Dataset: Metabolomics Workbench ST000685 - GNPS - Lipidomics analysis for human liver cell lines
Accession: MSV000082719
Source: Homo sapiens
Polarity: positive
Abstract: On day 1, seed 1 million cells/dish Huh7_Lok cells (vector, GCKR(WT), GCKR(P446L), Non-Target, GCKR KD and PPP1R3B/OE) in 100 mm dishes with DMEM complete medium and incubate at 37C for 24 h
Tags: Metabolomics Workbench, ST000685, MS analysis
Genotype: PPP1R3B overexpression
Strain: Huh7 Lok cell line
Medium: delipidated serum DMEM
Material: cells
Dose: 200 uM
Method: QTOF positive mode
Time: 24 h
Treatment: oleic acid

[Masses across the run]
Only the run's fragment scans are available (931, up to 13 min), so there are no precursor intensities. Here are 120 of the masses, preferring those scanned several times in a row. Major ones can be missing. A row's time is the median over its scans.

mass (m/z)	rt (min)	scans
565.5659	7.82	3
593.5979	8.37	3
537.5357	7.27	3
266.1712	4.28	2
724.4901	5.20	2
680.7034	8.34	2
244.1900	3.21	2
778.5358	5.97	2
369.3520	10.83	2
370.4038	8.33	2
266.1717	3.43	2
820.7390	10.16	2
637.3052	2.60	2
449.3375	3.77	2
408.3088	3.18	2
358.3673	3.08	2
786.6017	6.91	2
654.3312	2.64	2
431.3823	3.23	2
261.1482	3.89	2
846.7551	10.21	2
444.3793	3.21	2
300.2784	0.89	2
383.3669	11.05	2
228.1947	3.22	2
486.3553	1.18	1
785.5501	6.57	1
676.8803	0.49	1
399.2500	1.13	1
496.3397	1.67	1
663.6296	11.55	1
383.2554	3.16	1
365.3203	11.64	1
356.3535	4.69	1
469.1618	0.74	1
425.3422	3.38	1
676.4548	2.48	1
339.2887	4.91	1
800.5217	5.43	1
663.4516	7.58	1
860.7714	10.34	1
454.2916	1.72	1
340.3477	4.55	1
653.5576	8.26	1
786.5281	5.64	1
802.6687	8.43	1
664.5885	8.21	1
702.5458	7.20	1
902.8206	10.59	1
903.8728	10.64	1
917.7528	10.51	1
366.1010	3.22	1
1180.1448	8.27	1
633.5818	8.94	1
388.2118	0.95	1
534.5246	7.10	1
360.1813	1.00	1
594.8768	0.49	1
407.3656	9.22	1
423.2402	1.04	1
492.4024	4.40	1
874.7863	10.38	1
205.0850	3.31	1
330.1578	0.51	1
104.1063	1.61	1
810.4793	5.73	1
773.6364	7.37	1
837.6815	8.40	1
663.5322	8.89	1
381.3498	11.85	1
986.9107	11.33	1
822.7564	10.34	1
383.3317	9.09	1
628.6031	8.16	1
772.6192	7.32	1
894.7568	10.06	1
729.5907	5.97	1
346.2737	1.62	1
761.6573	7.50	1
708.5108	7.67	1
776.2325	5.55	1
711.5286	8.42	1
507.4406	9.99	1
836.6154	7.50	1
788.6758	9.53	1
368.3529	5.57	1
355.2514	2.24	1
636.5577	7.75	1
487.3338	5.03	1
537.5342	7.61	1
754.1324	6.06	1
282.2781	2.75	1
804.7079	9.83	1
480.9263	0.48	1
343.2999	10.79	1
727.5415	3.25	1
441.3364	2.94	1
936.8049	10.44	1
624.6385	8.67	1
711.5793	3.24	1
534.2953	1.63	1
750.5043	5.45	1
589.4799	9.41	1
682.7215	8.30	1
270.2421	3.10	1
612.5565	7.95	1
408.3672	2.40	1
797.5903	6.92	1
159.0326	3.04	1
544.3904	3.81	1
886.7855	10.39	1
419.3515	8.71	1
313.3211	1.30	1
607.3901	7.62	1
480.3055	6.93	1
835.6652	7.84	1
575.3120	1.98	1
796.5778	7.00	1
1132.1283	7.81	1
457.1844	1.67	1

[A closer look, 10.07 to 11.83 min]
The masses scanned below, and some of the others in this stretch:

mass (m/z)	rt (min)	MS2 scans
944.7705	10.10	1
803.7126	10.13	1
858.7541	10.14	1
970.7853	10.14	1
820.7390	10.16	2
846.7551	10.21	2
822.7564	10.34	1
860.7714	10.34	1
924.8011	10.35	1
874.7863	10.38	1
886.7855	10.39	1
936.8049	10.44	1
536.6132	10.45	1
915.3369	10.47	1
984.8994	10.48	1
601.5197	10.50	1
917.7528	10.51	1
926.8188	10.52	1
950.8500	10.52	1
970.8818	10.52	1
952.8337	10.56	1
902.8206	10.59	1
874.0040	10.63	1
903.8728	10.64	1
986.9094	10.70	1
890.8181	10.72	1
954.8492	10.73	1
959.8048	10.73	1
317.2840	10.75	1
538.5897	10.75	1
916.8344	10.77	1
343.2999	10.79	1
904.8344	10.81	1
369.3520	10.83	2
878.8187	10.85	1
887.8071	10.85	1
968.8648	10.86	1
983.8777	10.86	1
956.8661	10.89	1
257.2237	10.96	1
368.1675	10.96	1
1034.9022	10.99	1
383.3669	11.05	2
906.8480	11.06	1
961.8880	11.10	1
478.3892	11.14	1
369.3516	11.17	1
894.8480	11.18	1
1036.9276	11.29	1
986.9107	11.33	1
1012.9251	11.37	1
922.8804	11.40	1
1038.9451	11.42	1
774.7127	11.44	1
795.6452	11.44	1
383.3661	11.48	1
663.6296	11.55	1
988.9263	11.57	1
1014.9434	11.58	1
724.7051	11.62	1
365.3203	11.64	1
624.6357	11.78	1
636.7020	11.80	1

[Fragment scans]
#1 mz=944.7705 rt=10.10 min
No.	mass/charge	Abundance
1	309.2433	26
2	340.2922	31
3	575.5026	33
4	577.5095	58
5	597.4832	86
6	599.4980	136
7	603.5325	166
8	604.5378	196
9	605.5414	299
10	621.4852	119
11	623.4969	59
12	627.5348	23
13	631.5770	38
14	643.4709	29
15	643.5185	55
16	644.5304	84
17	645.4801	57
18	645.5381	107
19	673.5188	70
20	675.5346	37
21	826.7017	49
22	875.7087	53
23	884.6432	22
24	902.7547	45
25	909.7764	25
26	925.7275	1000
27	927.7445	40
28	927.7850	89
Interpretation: Composition C61H102NO6+; not identified further. A better scan would help confirm this.

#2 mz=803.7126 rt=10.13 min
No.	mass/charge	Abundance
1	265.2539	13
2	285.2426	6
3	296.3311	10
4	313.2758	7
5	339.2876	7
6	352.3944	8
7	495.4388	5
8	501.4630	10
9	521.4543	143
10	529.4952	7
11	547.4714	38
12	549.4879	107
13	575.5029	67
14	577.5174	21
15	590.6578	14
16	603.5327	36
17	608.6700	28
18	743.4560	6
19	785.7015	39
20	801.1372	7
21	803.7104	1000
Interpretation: Tentative composition C51H95O6+.
Annotated peaks:
- 803.7104 C51H95O6+ precursor
- 785.7015 C51H93O5+ (H2O lost)
- 603.5327 C39H71O4+
- 577.5174 C37H69O4+
- 575.5029 C37H67O4+
- 549.4879 C35H65O4+
- 547.4714 C35H63O4+
- 529.4952 C36H65O2+
- 521.4543 C33H61O4+
- 501.4630 C34H61O2+
- 339.2876 C21H39O3+
- 285.2426 C17H33O3+

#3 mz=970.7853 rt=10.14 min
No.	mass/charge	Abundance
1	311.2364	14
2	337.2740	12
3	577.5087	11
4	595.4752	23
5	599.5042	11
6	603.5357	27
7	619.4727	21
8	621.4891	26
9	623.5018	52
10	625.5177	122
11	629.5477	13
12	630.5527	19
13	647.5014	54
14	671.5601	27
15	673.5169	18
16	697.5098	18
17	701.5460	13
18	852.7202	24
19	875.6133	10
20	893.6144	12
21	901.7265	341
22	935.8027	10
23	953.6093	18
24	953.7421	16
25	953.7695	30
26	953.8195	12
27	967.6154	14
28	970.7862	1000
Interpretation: Lipid: TG 60:11 (C63H100O6, [M+NH4]+). Only the total of carbons and double bonds is known.
Annotated peaks:
- 970.7862 C63H104NO6+ precursor
- 901.7265 C59H97O6+ (C4H7N lost)
- 852.7202 C58H94NO3+
- 673.5169 C45H69O4+
- 671.5601 C43H75O5+
- 647.5014 C43H67O4+
- 625.5177 C41H69O4+
- 623.5018 C41H67O4+
- 619.4727 C41H63O4+
- 603.5357 C39H71O4+
- 311.2364 C22H31O+

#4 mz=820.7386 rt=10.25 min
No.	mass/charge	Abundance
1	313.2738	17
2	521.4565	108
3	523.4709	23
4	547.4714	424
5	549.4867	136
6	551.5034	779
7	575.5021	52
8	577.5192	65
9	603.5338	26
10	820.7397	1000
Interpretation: Level 3: TG 48:2 | C51H94O6 | [M+NH4]+.
Annotated peaks:
- 820.7397 C51H98NO6+ precursor
- 577.5192 C37H69O4+
- 575.5021 C37H67O4+
- 551.5034 C35H67O4+
- 549.4867 C35H65O4+
- 547.4714 C35H63O4+
- 521.4565 C33H61O4+

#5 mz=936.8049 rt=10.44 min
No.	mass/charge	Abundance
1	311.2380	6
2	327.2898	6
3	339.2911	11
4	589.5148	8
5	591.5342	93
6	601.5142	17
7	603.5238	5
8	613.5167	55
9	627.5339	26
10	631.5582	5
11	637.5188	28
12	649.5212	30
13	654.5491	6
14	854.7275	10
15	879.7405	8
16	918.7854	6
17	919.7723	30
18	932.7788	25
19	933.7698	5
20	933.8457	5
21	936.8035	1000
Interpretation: triacylglycerol; TG 57:7; C60H102O6; [M+NH4]+. Sum composition; the individual chains are not resolved.
Annotated peaks:
- 936.8035 C60H106NO6+ precursor
- 919.7723 C60H103O6+ (NH3 lost)
- 918.7854 C60H104NO5+ (H2O lost)
- 879.7405 C57H99O6+ (C3H7N lost)
- 649.5212 C43H69O4+
- 637.5188 C42H69O4+
- 627.5339 C41H71O4+
- 613.5167 C40H69O4+
- 601.5142 C39H69O4+
- 591.5342 C38H71O4+
- 589.5148 C38H69O4+
- 339.2911 C24H37N+•
- 327.2898 C20H39O3+
- 311.2380 C22H31O+

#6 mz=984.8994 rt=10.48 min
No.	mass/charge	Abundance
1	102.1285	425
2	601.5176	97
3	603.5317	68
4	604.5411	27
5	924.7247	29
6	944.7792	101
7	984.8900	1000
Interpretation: Tentative composition C63H118NO6+. Confidence 0.87. Class: Glycerolipids.
Annotated peaks:
- 984.8900 C63H118NO6+ precursor
- 603.5317 C39H71O4+
- 601.5176 C39H69O4+

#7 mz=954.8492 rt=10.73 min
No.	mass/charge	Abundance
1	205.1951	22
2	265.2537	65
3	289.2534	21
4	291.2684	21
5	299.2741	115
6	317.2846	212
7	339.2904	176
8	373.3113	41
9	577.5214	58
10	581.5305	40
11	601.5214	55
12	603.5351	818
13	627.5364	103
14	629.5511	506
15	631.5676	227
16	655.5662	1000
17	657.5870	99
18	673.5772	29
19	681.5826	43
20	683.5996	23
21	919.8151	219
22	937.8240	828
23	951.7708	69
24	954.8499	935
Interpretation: Level 3: TG 58:5 | C61H108O6 | [M+NH4]+. Only the total of carbons and double bonds is known.
Annotated peaks:
- 954.8499 C61H112NO6+ precursor
- 937.8240 C61H109O6+ (NH3 lost)
- 919.8151 C61H107O5+ (H2O + NH3 lost)
- 681.5826 C45H77O4+
- 655.5662 C43H75O4+
- 631.5676 C41H75O4+
- 629.5511 C41H73O4+
- 627.5364 C41H71O4+
- 603.5351 C39H71O4+
- 601.5214 C39H69O4+
- 373.3113 C25H41O2+
- 339.2904 C21H39O3+
- 317.2846 C22H37O+
- 299.2741 C22H35+
- 265.2537 C18H33O+

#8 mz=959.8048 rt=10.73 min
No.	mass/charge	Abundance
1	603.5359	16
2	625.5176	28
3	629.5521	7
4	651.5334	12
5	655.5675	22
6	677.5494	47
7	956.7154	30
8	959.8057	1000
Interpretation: Appears at about the same time as scan 7, and the two masses fit one molecule, C61H108O6, as [M+NH4]+ there and [M+Na]+ here. That would make the ion C61H108NaO6+.
Annotated peaks:
- 959.8057 C61H108NaO6+ precursor
- 655.5675 C43H75O4+
- 629.5521 C41H73O4+
- 603.5359 C39H71O4+

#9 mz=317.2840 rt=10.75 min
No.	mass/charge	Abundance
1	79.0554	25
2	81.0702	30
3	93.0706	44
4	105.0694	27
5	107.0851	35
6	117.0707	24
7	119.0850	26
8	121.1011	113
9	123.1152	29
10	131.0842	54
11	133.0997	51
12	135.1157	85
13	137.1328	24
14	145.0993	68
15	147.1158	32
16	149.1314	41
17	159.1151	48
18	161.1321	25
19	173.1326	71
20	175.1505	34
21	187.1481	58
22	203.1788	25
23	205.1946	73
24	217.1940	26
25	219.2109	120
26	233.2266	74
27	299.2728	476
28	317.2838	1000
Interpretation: Composition C22H37O+; not identified further. Confidence 1.00. Class: Fatty Acyls.
Annotated peaks:
- 317.2838 C22H37O+ precursor
- 299.2728 C22H35+ (H2O lost)
- 233.2266 C17H29+ (C5H8O lost)
- 219.2109 C16H27+ (C6H10O lost)
- 217.1940 C16H25+
- 205.1946 C15H25+
- 203.1788 C15H23+
- 187.1481 C14H19+
- 173.1326 C13H17+
- 161.1321 C12H17+
- 149.1314 C11H17+
- 147.1158 C11H15+
- 137.1328 C10H17+
- 135.1157 C10H15+
- 121.1011 C9H13+
- 119.0850 C9H11+
- 107.0851 C8H11+
- 105.0694 C8H9+
- 93.0706 C7H9+
- 81.0702 C6H9+

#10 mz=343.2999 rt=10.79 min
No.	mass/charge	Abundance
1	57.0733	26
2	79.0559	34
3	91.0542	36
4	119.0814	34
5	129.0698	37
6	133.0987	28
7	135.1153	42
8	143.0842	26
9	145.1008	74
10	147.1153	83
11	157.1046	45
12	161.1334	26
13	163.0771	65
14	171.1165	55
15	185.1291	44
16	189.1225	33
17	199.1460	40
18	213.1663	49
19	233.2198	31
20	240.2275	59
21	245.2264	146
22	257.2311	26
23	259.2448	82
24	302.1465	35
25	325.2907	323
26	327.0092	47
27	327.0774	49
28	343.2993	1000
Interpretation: Low-mass fragments fit 171.1165 C13H15+, 145.1008 C11H13+, 129.0698 C10H9+, 91.0542 C7H7+. Formula: undetermined. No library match.

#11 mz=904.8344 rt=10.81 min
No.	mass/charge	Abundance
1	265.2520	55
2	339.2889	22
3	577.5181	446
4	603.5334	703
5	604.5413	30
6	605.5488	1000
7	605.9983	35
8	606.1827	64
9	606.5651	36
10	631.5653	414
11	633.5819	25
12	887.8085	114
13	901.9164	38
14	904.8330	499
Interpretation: Level 3: TG 54:2 | C57H106O6 | [M+NH4]+. Sum composition; the individual chains are not resolved.
Annotated peaks:
- 904.8330 C57H110NO6+ precursor
- 887.8085 C57H107O6+ (NH3 lost)
- 631.5653 C41H75O4+
- 605.5488 C39H73O4+
- 603.5334 C39H71O4+
- 577.5181 C37H69O4+
- 265.2520 C18H33O+

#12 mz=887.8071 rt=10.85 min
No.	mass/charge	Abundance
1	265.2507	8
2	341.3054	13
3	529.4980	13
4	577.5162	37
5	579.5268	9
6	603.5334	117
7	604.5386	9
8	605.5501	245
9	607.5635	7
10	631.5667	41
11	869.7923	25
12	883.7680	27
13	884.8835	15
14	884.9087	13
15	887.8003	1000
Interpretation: Comes out with scan 11, and together they fit one molecule, C57H106O6, as [M+NH4]+ there and [M+H]+ here. The ion is then C57H107O6+.
Annotated peaks:
- 887.8003 C57H107O6+ precursor
- 869.7923 C57H105O5+ (H2O lost)
- 631.5667 C41H75O4+
- 605.5501 C39H73O4+
- 603.5334 C39H71O4+
- 577.5162 C37H69O4+
- 529.4980 C36H65O2+
- 341.3054 C21H41O3+

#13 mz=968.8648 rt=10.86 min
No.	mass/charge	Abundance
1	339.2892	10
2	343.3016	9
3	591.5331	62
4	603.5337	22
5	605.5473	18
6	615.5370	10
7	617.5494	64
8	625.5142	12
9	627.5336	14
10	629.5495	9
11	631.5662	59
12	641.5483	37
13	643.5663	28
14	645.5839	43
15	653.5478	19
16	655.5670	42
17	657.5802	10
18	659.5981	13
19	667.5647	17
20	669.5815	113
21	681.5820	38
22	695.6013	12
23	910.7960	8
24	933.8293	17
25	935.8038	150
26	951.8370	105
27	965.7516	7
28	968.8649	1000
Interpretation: triacylglycerol; TG 59:5; C62H110O6; [M+NH4]+.
Annotated peaks:
- 968.8649 C62H114NO6+ precursor
- 951.8370 C62H111O6+ (NH3 lost)
- 933.8293 C62H109O5+ (H2O + NH3 lost)
- 681.5820 C45H77O4+
- 669.5815 C44H77O4+
- 667.5647 C44H75O4+
- 659.5981 C43H79O4+
- 657.5802 C43H77O4+
- 655.5670 C43H75O4+
- 653.5478 C43H73O4+
- 645.5839 C42H77O4+
- 643.5663 C42H75O4+
- 641.5483 C42H73O4+
- 631.5662 C41H75O4+
- 629.5495 C41H73O4+
- 627.5336 C41H71O4+
- 625.5142 C41H69O4+
- 617.5494 C40H73O4+
- 615.5370 C40H71O4+
- 605.5473 C39H73O4+
- 603.5337 C39H71O4+
- 591.5331 C38H71O4+
- 339.2892 C21H39O3+

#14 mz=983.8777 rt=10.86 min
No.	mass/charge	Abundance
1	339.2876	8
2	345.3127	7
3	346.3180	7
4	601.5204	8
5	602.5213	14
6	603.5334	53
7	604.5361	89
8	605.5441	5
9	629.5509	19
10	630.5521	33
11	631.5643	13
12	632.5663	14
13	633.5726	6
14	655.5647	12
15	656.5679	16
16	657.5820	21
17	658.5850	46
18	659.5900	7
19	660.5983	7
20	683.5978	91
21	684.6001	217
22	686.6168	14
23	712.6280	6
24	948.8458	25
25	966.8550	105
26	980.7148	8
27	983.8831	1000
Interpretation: Tentative composition C63H116NO6+.

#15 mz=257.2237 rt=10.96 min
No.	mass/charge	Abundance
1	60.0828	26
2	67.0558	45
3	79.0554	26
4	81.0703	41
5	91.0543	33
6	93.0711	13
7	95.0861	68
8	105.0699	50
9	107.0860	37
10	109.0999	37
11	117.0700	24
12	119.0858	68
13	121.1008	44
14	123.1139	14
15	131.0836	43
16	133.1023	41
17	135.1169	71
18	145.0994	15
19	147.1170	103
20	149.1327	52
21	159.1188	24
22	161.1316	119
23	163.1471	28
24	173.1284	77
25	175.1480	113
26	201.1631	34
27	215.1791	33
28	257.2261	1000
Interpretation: Low-mass fragments fit 163.1471 C12H19+, 161.1316 C12H17+, 149.1327 C11H17+, 135.1169 C10H15+, 121.1008 C9H13+, 107.0860 C8H11+, 95.0861 C7H11+, 81.0703 C6H9+. Ranked ion formulas (unconfirmed): C14H29N2O2+, score 0.13. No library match.

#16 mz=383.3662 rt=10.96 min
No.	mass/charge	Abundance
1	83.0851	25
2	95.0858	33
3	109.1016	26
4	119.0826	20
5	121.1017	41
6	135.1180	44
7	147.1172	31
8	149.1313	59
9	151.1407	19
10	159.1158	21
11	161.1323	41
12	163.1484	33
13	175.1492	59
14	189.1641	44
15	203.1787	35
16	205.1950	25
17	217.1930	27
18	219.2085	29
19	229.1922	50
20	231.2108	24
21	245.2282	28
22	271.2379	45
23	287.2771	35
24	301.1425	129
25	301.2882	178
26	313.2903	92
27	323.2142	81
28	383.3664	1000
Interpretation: Low-mass fragments fit 163.1484 C12H19+, 161.1323 C12H17+, 159.1158 C12H15+, 147.1172 C11H15+, 121.1017 C9H13+, 109.1016 C8H13+, 95.0858 C7H11+, 83.0851 C6H11+. Formula: undetermined. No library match.

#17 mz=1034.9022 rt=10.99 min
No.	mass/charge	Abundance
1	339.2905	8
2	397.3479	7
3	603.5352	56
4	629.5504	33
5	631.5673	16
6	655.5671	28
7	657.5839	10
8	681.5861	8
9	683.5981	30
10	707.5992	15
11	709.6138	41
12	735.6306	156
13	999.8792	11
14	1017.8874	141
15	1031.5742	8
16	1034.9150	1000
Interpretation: Tentative composition C67H118NO6+.

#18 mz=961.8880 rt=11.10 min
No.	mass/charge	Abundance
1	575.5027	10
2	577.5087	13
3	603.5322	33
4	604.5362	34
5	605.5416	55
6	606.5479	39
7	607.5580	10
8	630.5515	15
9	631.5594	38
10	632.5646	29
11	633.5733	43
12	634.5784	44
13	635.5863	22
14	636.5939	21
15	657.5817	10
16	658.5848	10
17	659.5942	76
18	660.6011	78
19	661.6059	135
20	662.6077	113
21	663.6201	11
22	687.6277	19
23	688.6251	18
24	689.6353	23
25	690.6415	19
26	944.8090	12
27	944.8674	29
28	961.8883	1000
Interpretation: Formula: undetermined. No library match. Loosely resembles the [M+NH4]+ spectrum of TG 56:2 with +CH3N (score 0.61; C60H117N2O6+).

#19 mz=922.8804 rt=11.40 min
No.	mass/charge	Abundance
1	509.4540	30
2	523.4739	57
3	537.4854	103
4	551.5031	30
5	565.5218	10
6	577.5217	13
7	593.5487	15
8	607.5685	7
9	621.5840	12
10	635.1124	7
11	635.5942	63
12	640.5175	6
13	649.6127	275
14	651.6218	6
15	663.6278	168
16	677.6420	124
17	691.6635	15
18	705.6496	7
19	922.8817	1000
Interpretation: [M+NH4]+ of TG 55:0, C58H112O6 (rule-based lipid annotation).
Annotated peaks:
- 922.8817 C58H116NO6+ precursor
- 677.6420 C44H85O4+
- 663.6278 C43H83O4+
- 649.6127 C42H81O4+
- 635.5942 C41H79O4+
- 621.5840 C40H77O4+
- 593.5487 C38H73O4+
- 551.5031 C35H67O4+
- 537.4854 C34H65O4+
- 523.4739 C33H63O4+
- 509.4540 C32H61O4+

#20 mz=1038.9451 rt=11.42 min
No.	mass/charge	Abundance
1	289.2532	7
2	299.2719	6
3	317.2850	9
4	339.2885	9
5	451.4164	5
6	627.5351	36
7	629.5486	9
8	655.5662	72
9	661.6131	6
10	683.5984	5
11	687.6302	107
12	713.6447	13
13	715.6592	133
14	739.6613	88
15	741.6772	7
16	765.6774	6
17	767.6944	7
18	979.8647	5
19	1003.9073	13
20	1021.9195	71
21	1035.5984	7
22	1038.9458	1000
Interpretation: Tentative composition C67H124NO6+.
Annotated peaks:
- 1038.9458 C67H124NO6+ precursor
- 1021.9195 C67H121O6+ (NH3 lost)
- 1003.9073 C67H119O5+ (H2O + NH3 lost)
- 979.8647 C64H115O6+ (C3H9N lost)
- 767.6944 C51H91O4+
- 765.6774 C51H89O4+
- 741.6772 C49H89O4+
- 739.6613 C49H87O4+
- 715.6592 C47H87O4+
- 713.6447 C47H85O4+
- 687.6302 C45H83O4+
- 661.6131 C43H81O4+
- 655.5662 C43H75O4+
- 629.5486 C41H73O4+
- 627.5351 C41H71O4+
- 339.2885 C21H39O3+
- 317.2850 C22H37O+
- 299.2719 C22H35+
- 289.2532 C20H33O+

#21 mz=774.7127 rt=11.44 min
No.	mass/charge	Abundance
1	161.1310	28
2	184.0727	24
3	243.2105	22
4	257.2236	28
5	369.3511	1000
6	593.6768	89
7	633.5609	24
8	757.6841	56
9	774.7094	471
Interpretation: Tentatively the lipid CE 26:4 (C53H88O2, [M+NH4]+). Confidence 0.64.
Annotated peaks:
- 774.7094 C53H92NO2+ precursor
- 757.6841 C53H89O2+ (NH3 lost)
- 369.3511 C27H45+

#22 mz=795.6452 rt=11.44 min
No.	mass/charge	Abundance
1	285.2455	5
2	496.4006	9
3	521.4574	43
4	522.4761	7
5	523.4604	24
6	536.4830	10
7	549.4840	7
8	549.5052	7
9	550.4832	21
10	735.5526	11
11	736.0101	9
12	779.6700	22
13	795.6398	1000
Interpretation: Appears at about the same time as scan 21, and the two masses fit one molecule, C53H88O2, as [M+NH4]+ there and [M+K]+ here. The ion is then C53H88KO2+.

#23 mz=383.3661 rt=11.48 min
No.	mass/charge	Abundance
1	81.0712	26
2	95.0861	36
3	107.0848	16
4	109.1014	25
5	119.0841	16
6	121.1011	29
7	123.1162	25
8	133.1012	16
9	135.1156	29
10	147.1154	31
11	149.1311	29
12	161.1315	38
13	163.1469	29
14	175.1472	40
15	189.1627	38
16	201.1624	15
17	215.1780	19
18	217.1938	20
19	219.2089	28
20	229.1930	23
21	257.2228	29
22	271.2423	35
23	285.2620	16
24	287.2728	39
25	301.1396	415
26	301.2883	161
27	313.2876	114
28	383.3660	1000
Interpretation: Low-mass fragments fit 161.1315 C12H17+, 123.1162 C9H15+, 121.1011 C9H13+, 109.1014 C8H13+, 95.0861 C7H11+. Formula: undetermined. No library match.

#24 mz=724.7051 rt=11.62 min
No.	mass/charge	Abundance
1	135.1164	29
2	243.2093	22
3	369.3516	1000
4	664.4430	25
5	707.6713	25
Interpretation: Ranked ion formulas (unconfirmed): C48H90N3O+, score 0.12. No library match.

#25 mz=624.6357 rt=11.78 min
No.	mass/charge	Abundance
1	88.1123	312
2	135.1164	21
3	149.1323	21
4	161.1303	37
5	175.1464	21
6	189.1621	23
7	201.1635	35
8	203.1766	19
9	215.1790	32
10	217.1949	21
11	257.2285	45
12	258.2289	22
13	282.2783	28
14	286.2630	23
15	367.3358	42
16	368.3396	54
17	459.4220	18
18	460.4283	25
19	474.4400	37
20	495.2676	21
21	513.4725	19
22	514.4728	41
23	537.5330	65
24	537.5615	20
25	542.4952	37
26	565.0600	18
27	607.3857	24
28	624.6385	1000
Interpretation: Low-mass fragments fit 149.1323 C11H17+, 135.1164 C10H15+, 88.1123 C5H14N+. Formula: undetermined. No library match.

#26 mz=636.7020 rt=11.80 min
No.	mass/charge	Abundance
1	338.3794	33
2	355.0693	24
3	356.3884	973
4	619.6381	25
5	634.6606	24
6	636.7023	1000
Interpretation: Tentative composition C43H90NO+. Confidence 0.83.
Annotated peaks:
- 636.7023 C43H90NO+ precursor
- 356.3884 C23H50NO+

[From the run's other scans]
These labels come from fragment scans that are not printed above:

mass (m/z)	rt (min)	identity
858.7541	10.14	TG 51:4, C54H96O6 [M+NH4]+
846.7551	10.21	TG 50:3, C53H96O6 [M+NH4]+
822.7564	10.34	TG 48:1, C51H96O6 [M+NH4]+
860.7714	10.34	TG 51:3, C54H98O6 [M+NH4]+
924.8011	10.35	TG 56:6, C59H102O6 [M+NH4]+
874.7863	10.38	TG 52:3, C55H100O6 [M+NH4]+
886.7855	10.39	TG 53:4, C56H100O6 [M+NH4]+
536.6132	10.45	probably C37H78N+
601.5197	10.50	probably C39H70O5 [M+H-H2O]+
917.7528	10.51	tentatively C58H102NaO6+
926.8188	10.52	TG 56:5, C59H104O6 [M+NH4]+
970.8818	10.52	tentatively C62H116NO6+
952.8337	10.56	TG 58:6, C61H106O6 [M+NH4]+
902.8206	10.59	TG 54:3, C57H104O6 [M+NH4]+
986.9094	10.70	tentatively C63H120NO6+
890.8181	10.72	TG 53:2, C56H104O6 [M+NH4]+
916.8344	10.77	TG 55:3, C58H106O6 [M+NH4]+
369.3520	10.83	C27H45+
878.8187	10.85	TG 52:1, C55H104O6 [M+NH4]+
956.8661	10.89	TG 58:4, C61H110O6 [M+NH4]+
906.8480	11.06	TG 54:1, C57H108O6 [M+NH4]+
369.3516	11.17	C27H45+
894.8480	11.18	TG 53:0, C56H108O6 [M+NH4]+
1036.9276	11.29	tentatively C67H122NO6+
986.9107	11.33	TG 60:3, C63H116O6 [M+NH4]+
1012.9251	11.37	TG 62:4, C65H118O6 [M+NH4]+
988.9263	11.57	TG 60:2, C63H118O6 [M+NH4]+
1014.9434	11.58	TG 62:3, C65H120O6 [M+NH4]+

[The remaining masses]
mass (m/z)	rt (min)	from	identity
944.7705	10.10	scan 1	probably C61H102NO6+
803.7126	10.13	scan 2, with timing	probably [M+H]+ of the molecule that gives 820.7390 (TG 48:2)
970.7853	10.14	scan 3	TG 60:11, C63H100O6 [M+NH4]+
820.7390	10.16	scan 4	TG 48:2, C51H94O6 [M+NH4]+
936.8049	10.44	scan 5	TG 57:7, C60H102O6 [M+NH4]+
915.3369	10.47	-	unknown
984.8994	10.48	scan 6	tentatively C63H118NO6+
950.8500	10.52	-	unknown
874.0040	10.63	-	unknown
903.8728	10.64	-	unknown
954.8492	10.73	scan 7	TG 58:5, C61H108O6 [M+NH4]+
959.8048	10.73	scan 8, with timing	probably [M+Na]+ of the molecule that gives 954.8492 (TG 58:5)
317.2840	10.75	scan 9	C22H37O+
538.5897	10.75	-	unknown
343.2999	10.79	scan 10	unknown
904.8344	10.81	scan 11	TG 54:2, C57H106O6 [M+NH4]+
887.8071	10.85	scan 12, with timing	probably [M+H]+ of the molecule that gives 904.8344 (TG 54:2)
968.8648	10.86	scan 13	TG 59:5, C62H110O6 [M+NH4]+
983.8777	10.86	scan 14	perhaps an isotope peak of C63H116NO6+
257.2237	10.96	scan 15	unknown
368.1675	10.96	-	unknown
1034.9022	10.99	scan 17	perhaps an isotope peak of C67H118NO6+
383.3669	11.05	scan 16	unknown
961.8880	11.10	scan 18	unknown
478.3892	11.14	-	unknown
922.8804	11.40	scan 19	TG 55:0, C58H112O6 [M+NH4]+
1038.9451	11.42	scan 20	tentatively C67H124NO6+
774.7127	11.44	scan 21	tentatively CE 26:4, C53H88O2 [M+NH4]+
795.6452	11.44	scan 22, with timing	probably [M+K]+ of the molecule that gives 774.7127 (tentatively CE 26:4)
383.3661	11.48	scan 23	unknown
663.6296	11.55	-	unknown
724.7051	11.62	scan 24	unknown
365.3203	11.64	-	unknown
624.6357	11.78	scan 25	unknown
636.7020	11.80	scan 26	tentatively C43H90NO+

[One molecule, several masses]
- At 10.16 min, 2 masses probably come from one molecule, TG 48:2 (C51H94O6): 820.7390 [M+NH4]+ and 803.7126 [M+H]+.
- At 10.73 min, 2 masses probably come from one molecule, TG 58:5 (C61H108O6): 954.8492 [M+NH4]+ and 959.8048 [M+Na]+.
- At 10.81 min, 2 masses probably come from one molecule, TG 54:2 (C57H106O6): 904.8344 [M+NH4]+ and 887.8071 [M+H]+.
- At 11.44 min, 2 masses probably come from one molecule, tentatively CE 26:4 (C53H88O2): 774.7127 [M+NH4]+ and 795.6452 [M+K]+.